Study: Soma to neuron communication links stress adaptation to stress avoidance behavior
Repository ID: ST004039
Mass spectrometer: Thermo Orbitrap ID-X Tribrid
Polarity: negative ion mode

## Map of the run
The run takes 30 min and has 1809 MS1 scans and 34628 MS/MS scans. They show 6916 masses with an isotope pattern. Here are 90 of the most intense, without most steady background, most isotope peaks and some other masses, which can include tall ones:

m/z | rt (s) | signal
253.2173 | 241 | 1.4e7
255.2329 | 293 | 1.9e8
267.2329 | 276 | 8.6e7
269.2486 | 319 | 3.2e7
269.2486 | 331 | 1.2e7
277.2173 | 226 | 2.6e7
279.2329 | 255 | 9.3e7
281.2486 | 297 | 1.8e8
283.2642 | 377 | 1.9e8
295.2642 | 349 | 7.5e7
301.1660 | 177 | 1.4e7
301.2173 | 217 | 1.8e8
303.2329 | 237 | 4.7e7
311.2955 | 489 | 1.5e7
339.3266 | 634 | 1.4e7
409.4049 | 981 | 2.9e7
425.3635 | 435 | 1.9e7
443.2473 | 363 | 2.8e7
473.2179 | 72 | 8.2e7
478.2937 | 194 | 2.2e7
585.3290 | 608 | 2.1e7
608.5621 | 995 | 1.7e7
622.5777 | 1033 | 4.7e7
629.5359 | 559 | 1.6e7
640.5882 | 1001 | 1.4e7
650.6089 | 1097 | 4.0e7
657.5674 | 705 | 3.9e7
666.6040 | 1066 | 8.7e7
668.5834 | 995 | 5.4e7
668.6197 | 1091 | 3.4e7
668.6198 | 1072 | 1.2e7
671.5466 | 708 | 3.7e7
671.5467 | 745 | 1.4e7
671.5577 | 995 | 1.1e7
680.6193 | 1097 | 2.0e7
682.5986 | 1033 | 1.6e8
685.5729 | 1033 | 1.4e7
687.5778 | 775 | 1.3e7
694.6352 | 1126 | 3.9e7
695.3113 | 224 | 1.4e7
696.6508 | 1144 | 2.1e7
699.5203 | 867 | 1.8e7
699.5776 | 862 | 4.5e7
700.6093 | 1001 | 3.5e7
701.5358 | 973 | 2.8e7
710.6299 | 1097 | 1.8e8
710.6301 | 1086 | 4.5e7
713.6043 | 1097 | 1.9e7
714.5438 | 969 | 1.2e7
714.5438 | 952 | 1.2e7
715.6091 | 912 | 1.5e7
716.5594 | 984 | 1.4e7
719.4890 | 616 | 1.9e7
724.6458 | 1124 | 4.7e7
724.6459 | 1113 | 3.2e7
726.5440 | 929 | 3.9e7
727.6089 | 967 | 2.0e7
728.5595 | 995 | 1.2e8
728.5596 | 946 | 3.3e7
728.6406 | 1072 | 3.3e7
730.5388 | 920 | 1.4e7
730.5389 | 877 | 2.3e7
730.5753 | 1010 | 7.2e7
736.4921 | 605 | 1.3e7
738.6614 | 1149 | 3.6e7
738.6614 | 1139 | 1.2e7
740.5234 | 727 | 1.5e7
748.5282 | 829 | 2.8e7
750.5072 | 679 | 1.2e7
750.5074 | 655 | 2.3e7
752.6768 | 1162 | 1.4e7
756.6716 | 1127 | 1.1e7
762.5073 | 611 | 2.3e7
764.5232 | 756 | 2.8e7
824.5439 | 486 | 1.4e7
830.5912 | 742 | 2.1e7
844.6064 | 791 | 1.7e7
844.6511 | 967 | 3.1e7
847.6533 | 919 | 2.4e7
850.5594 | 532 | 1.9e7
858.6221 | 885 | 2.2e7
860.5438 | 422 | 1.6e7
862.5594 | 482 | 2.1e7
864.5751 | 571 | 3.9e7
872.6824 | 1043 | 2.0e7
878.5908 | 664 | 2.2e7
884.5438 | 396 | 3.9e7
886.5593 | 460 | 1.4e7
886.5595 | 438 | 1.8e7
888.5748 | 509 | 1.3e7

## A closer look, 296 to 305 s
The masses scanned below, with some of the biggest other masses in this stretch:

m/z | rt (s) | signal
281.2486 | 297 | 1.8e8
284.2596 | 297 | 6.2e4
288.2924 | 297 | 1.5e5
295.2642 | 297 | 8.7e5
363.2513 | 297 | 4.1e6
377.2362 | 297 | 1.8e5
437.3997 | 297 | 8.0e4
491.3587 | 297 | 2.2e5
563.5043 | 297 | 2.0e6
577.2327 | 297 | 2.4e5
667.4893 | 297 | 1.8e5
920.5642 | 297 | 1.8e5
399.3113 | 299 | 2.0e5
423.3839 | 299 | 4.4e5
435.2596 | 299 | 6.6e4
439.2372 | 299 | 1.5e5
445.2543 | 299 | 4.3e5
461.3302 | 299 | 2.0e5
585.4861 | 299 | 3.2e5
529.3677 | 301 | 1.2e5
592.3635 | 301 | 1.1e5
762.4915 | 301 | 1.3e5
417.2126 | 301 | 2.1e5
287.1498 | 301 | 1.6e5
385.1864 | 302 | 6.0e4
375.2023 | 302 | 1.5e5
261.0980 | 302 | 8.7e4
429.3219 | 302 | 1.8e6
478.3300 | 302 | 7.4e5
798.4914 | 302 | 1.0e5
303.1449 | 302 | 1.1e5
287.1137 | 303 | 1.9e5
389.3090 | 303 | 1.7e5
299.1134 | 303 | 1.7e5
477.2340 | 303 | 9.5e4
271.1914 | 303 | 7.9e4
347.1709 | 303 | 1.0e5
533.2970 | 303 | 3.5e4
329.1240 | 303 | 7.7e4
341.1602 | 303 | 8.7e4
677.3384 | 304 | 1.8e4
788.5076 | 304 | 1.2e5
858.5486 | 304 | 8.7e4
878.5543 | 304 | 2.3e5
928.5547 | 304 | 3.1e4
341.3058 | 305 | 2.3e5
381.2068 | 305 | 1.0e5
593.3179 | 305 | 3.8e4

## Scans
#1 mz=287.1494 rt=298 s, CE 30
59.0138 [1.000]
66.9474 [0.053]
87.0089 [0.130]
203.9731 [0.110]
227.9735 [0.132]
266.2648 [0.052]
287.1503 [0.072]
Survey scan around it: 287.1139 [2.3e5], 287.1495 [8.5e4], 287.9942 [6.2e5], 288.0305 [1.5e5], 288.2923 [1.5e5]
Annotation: Tentative composition C14H23O6-. The spectrum may be mixed.
Fragment ions: 59.0138: C2H3O2- | 87.0089: C3H3O3- | 287.1503: C14H23O6- precursor

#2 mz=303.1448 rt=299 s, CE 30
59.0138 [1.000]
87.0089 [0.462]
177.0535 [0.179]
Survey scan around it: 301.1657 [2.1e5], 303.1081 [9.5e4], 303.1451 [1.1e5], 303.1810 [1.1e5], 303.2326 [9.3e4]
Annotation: Tentative composition C14H23O7-. The spectrum may be mixed.
Fragment ions: 59.0138: C2H3O2- | 87.0089: C3H3O3-

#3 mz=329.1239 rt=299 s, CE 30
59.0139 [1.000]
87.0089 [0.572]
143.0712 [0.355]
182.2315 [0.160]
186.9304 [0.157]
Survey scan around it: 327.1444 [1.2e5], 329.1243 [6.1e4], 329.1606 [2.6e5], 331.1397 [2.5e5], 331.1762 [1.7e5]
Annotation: Tentative composition C15H21O8-. A better scan would help confirm this. The spectrum may be mixed.
Fragment ions: 59.0139: C2H3O2- | 87.0089: C3H3O3- | 143.0712: C7H11O3-

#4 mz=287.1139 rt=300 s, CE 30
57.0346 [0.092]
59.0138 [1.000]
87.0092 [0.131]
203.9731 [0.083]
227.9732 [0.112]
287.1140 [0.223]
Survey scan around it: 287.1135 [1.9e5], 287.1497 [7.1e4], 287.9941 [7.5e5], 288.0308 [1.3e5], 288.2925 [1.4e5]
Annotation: Tentative composition C13H19O7-.
Fragment ions: 57.0346: C3H5O- | 59.0138: C2H3O2- | 87.0092: C3H3O3- | 287.1140: C13H19O7- precursor

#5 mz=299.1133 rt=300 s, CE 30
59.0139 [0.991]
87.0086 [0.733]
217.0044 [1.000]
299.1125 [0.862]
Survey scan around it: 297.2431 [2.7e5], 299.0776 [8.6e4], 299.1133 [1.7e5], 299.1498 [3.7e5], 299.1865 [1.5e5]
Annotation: Ion formula C14H19O7-; adduct and structure open. The spectrum may be mixed.
Fragment ions: 59.0139: C2H3O2- | 87.0086: C3H3O3- | 299.1125: C14H19O7- precursor

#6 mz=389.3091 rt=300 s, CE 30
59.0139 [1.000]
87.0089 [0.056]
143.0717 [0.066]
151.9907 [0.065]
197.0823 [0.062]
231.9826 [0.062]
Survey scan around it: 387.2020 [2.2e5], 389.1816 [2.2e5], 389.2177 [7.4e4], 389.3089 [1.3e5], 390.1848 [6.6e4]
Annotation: Ranked ion formulas (unconfirmed): C22H45O3S- 0.29. The spectrum may be mixed.

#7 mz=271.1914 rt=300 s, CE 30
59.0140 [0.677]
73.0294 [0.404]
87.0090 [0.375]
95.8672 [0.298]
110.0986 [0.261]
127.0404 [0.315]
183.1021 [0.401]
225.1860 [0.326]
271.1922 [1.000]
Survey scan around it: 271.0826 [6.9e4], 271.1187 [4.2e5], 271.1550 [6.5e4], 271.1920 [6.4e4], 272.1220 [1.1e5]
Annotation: Ion formula C15H27O4-; adduct and structure open. A better scan would help confirm this. The spectrum may be mixed.
Fragment ions: 59.0140: C2H3O2- | 73.0294: C3H5O2- | 87.0090: C3H3O3- | 127.0404: C6H7O3- | 183.1021: C10H15O3- loss of C5H12O | 225.1860: C14H25O2- loss of CH2O2 | 271.1922: C15H27O4- precursor

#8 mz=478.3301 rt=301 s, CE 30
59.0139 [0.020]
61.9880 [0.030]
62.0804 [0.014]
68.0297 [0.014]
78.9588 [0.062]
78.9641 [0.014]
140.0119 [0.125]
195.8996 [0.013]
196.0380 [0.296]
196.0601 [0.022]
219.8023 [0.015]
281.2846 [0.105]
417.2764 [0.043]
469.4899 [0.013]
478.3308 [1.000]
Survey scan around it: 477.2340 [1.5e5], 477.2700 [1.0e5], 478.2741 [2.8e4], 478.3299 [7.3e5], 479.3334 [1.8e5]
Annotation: Ion formula C24H49NO6P-; adduct and structure open. Class: Glycerophospholipids.
Fragment ions: 59.0139: C2H3O2- | 78.9588: O3P- | 140.0119: C2H7NO4P- | 196.0380: C5H11NO5P- | 281.2846: C19H37O- | 417.2764: C22H42O5P- loss of C2H7NO | 478.3308: C24H49NO6P- precursor

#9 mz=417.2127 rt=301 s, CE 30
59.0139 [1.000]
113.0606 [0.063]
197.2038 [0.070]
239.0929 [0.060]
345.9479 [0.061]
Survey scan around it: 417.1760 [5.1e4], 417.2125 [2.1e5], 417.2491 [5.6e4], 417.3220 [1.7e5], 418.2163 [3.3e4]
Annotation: Tentative composition C20H33O9-. The spectrum may be mixed.
Fragment ions: 59.0139: C2H3O2- | 113.0606: C6H9O2- | 239.0929: C12H15O5-

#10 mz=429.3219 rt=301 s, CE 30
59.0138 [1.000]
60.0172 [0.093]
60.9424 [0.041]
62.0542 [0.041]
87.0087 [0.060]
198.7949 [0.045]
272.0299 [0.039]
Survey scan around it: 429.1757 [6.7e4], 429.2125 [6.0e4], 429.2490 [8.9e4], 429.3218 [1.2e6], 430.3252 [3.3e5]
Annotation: Tentative composition C24H45O6-.
Fragment ions: 59.0138: C2H3O2- | 87.0087: C3H3O3-

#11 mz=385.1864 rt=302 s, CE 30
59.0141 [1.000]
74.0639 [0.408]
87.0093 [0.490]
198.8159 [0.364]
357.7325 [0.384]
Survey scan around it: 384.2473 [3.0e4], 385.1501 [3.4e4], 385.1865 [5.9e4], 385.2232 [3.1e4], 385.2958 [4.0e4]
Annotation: Tentative composition C19H29O8-. The spectrum may be mixed.
Fragment ions: 59.0141: C2H3O2- | 87.0093: C3H3O3-

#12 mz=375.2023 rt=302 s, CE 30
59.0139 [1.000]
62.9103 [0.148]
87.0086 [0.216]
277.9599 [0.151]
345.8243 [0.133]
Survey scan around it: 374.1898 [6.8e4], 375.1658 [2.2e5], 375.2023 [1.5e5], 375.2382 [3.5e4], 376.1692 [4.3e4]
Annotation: Ion formula C18H31O8-; adduct and structure open.
Fragment ions: 59.0139: C2H3O2- | 87.0086: C3H3O3-

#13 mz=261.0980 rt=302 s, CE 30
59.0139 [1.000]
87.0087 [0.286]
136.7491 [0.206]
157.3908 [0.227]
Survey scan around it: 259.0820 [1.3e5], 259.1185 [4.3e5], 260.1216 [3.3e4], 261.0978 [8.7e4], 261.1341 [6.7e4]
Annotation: Tentative composition C11H17O7-.
Fragment ions: 59.0139: C2H3O2- | 87.0087: C3H3O3-
Ranked candidates for C10H16O5 [M+HCOO]-: Decarestrictine D, CC1CC(O)C=CC(O)C(O)CC(=O)O1, p=0.22 | something else, p=0.78

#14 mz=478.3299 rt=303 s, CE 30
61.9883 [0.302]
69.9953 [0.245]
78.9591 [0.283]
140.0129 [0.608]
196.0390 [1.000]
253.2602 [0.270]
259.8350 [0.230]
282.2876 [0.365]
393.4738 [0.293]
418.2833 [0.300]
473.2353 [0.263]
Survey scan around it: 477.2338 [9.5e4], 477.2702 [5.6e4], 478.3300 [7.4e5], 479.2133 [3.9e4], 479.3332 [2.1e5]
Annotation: Ion formula C24H49NO6P-; adduct and structure open. A better scan would help confirm this.

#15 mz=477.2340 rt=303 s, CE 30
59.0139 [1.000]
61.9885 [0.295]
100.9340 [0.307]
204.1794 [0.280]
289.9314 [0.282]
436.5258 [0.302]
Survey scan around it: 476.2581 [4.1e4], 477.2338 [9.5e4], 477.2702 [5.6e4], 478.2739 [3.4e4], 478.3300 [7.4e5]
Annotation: Tentative composition C22H37O11-. A better scan would help confirm this. Some main peaks are unassigned, so the spectrum may be mixed.

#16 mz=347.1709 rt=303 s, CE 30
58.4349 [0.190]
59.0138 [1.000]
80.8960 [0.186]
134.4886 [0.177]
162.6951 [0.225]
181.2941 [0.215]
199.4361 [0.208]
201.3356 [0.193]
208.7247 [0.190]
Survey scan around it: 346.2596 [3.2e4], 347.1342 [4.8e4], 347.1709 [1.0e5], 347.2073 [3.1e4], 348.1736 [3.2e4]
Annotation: Ion formula C16H27O8-; adduct and structure open. A better scan would help confirm this. Some main peaks are unassigned, so the spectrum may be mixed.

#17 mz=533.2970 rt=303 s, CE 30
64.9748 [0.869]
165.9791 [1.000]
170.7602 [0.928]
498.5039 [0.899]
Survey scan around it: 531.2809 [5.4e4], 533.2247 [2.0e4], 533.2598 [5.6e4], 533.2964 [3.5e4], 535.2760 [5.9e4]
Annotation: Ion formula C26H45O11-; adduct and structure open. A better scan would help confirm this. Some main peaks are unassigned, so the spectrum may be mixed. The spectrum may be mixed.

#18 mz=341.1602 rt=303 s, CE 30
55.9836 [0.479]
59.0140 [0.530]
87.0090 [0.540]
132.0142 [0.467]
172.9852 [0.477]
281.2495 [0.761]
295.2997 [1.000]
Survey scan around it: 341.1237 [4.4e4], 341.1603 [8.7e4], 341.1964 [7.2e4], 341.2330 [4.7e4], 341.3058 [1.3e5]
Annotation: Tentative composition C17H25O7-. A better scan would help confirm this. The spectrum may be mixed.

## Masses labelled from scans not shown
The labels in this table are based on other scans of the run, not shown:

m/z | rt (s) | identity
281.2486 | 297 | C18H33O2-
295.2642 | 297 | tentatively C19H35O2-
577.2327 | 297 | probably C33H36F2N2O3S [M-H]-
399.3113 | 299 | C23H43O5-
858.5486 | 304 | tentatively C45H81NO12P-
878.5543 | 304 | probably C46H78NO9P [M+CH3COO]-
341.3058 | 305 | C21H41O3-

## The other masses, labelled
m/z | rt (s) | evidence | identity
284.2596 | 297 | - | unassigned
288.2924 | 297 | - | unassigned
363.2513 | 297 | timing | probably [M-H+CH3COONa]- of the molecule that gives 281.2486 (C18H34O2)
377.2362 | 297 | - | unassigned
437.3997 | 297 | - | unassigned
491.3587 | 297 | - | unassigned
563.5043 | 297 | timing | probably [2M-H]- of the molecule that gives 281.2486 (C18H34O2)
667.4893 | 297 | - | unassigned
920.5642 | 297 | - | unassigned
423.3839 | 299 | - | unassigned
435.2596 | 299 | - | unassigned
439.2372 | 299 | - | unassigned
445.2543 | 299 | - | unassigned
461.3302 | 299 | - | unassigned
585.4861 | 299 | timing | probably [2M+Na-2H]- of the molecule that gives 281.2486 (C18H34O2)
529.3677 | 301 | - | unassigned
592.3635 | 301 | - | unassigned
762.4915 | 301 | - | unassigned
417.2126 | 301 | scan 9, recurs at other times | tentatively C20H33O9- (the spectrum may be mixed) (perhaps background, or a peak's tail)
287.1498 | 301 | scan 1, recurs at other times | tentatively C14H23O6- (the spectrum may be mixed) (perhaps background, or a peak's tail)
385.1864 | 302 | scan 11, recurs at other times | tentatively C19H29O8- (the spectrum may be mixed) (perhaps background, or a peak's tail)
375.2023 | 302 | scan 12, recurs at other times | C18H31O8- (perhaps background, or a peak's tail)
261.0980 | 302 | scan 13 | tentatively C11H17O7-
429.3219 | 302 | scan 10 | tentatively C24H45O6-
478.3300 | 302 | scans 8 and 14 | C24H49NO6P-
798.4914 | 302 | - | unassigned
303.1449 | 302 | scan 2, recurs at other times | tentatively C14H23O7- (the spectrum may be mixed) (perhaps background, or a peak's tail)
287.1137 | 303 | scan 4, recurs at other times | tentatively C13H19O7- (perhaps background, or a peak's tail)
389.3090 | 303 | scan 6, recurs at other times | unassigned (perhaps background, or a peak's tail)
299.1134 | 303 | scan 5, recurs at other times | C14H19O7- (the spectrum may be mixed) (perhaps background, or a peak's tail)
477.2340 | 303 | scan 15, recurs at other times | tentatively C22H37O11- (the spectrum may be mixed) (perhaps background, or a peak's tail)
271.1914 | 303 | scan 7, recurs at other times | probably C15H27O4- (the spectrum may be mixed) (perhaps background, or a peak's tail)
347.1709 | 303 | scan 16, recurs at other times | probably C16H27O8- (the spectrum may be mixed) (perhaps background, or a peak's tail)
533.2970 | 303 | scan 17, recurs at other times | probably C26H45O11- (the spectrum may be mixed) (perhaps background, or a peak's tail)
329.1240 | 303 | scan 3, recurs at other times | tentatively C15H21O8- (the spectrum may be mixed) (perhaps background, or a peak's tail)
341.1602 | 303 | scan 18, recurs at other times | tentatively C17H25O7- (the spectrum may be mixed) (perhaps background, or a peak's tail)
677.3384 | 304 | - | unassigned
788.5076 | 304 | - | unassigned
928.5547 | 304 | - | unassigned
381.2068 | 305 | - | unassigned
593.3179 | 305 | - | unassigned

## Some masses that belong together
- At 297 s, 4 masses probably come from one molecule, C18H34O2: 281.2486 [M-H]-, 363.2513 [M-H+CH3COONa]-, 563.5043 [2M-H]- and 585.4861 [2M+Na-2H]-.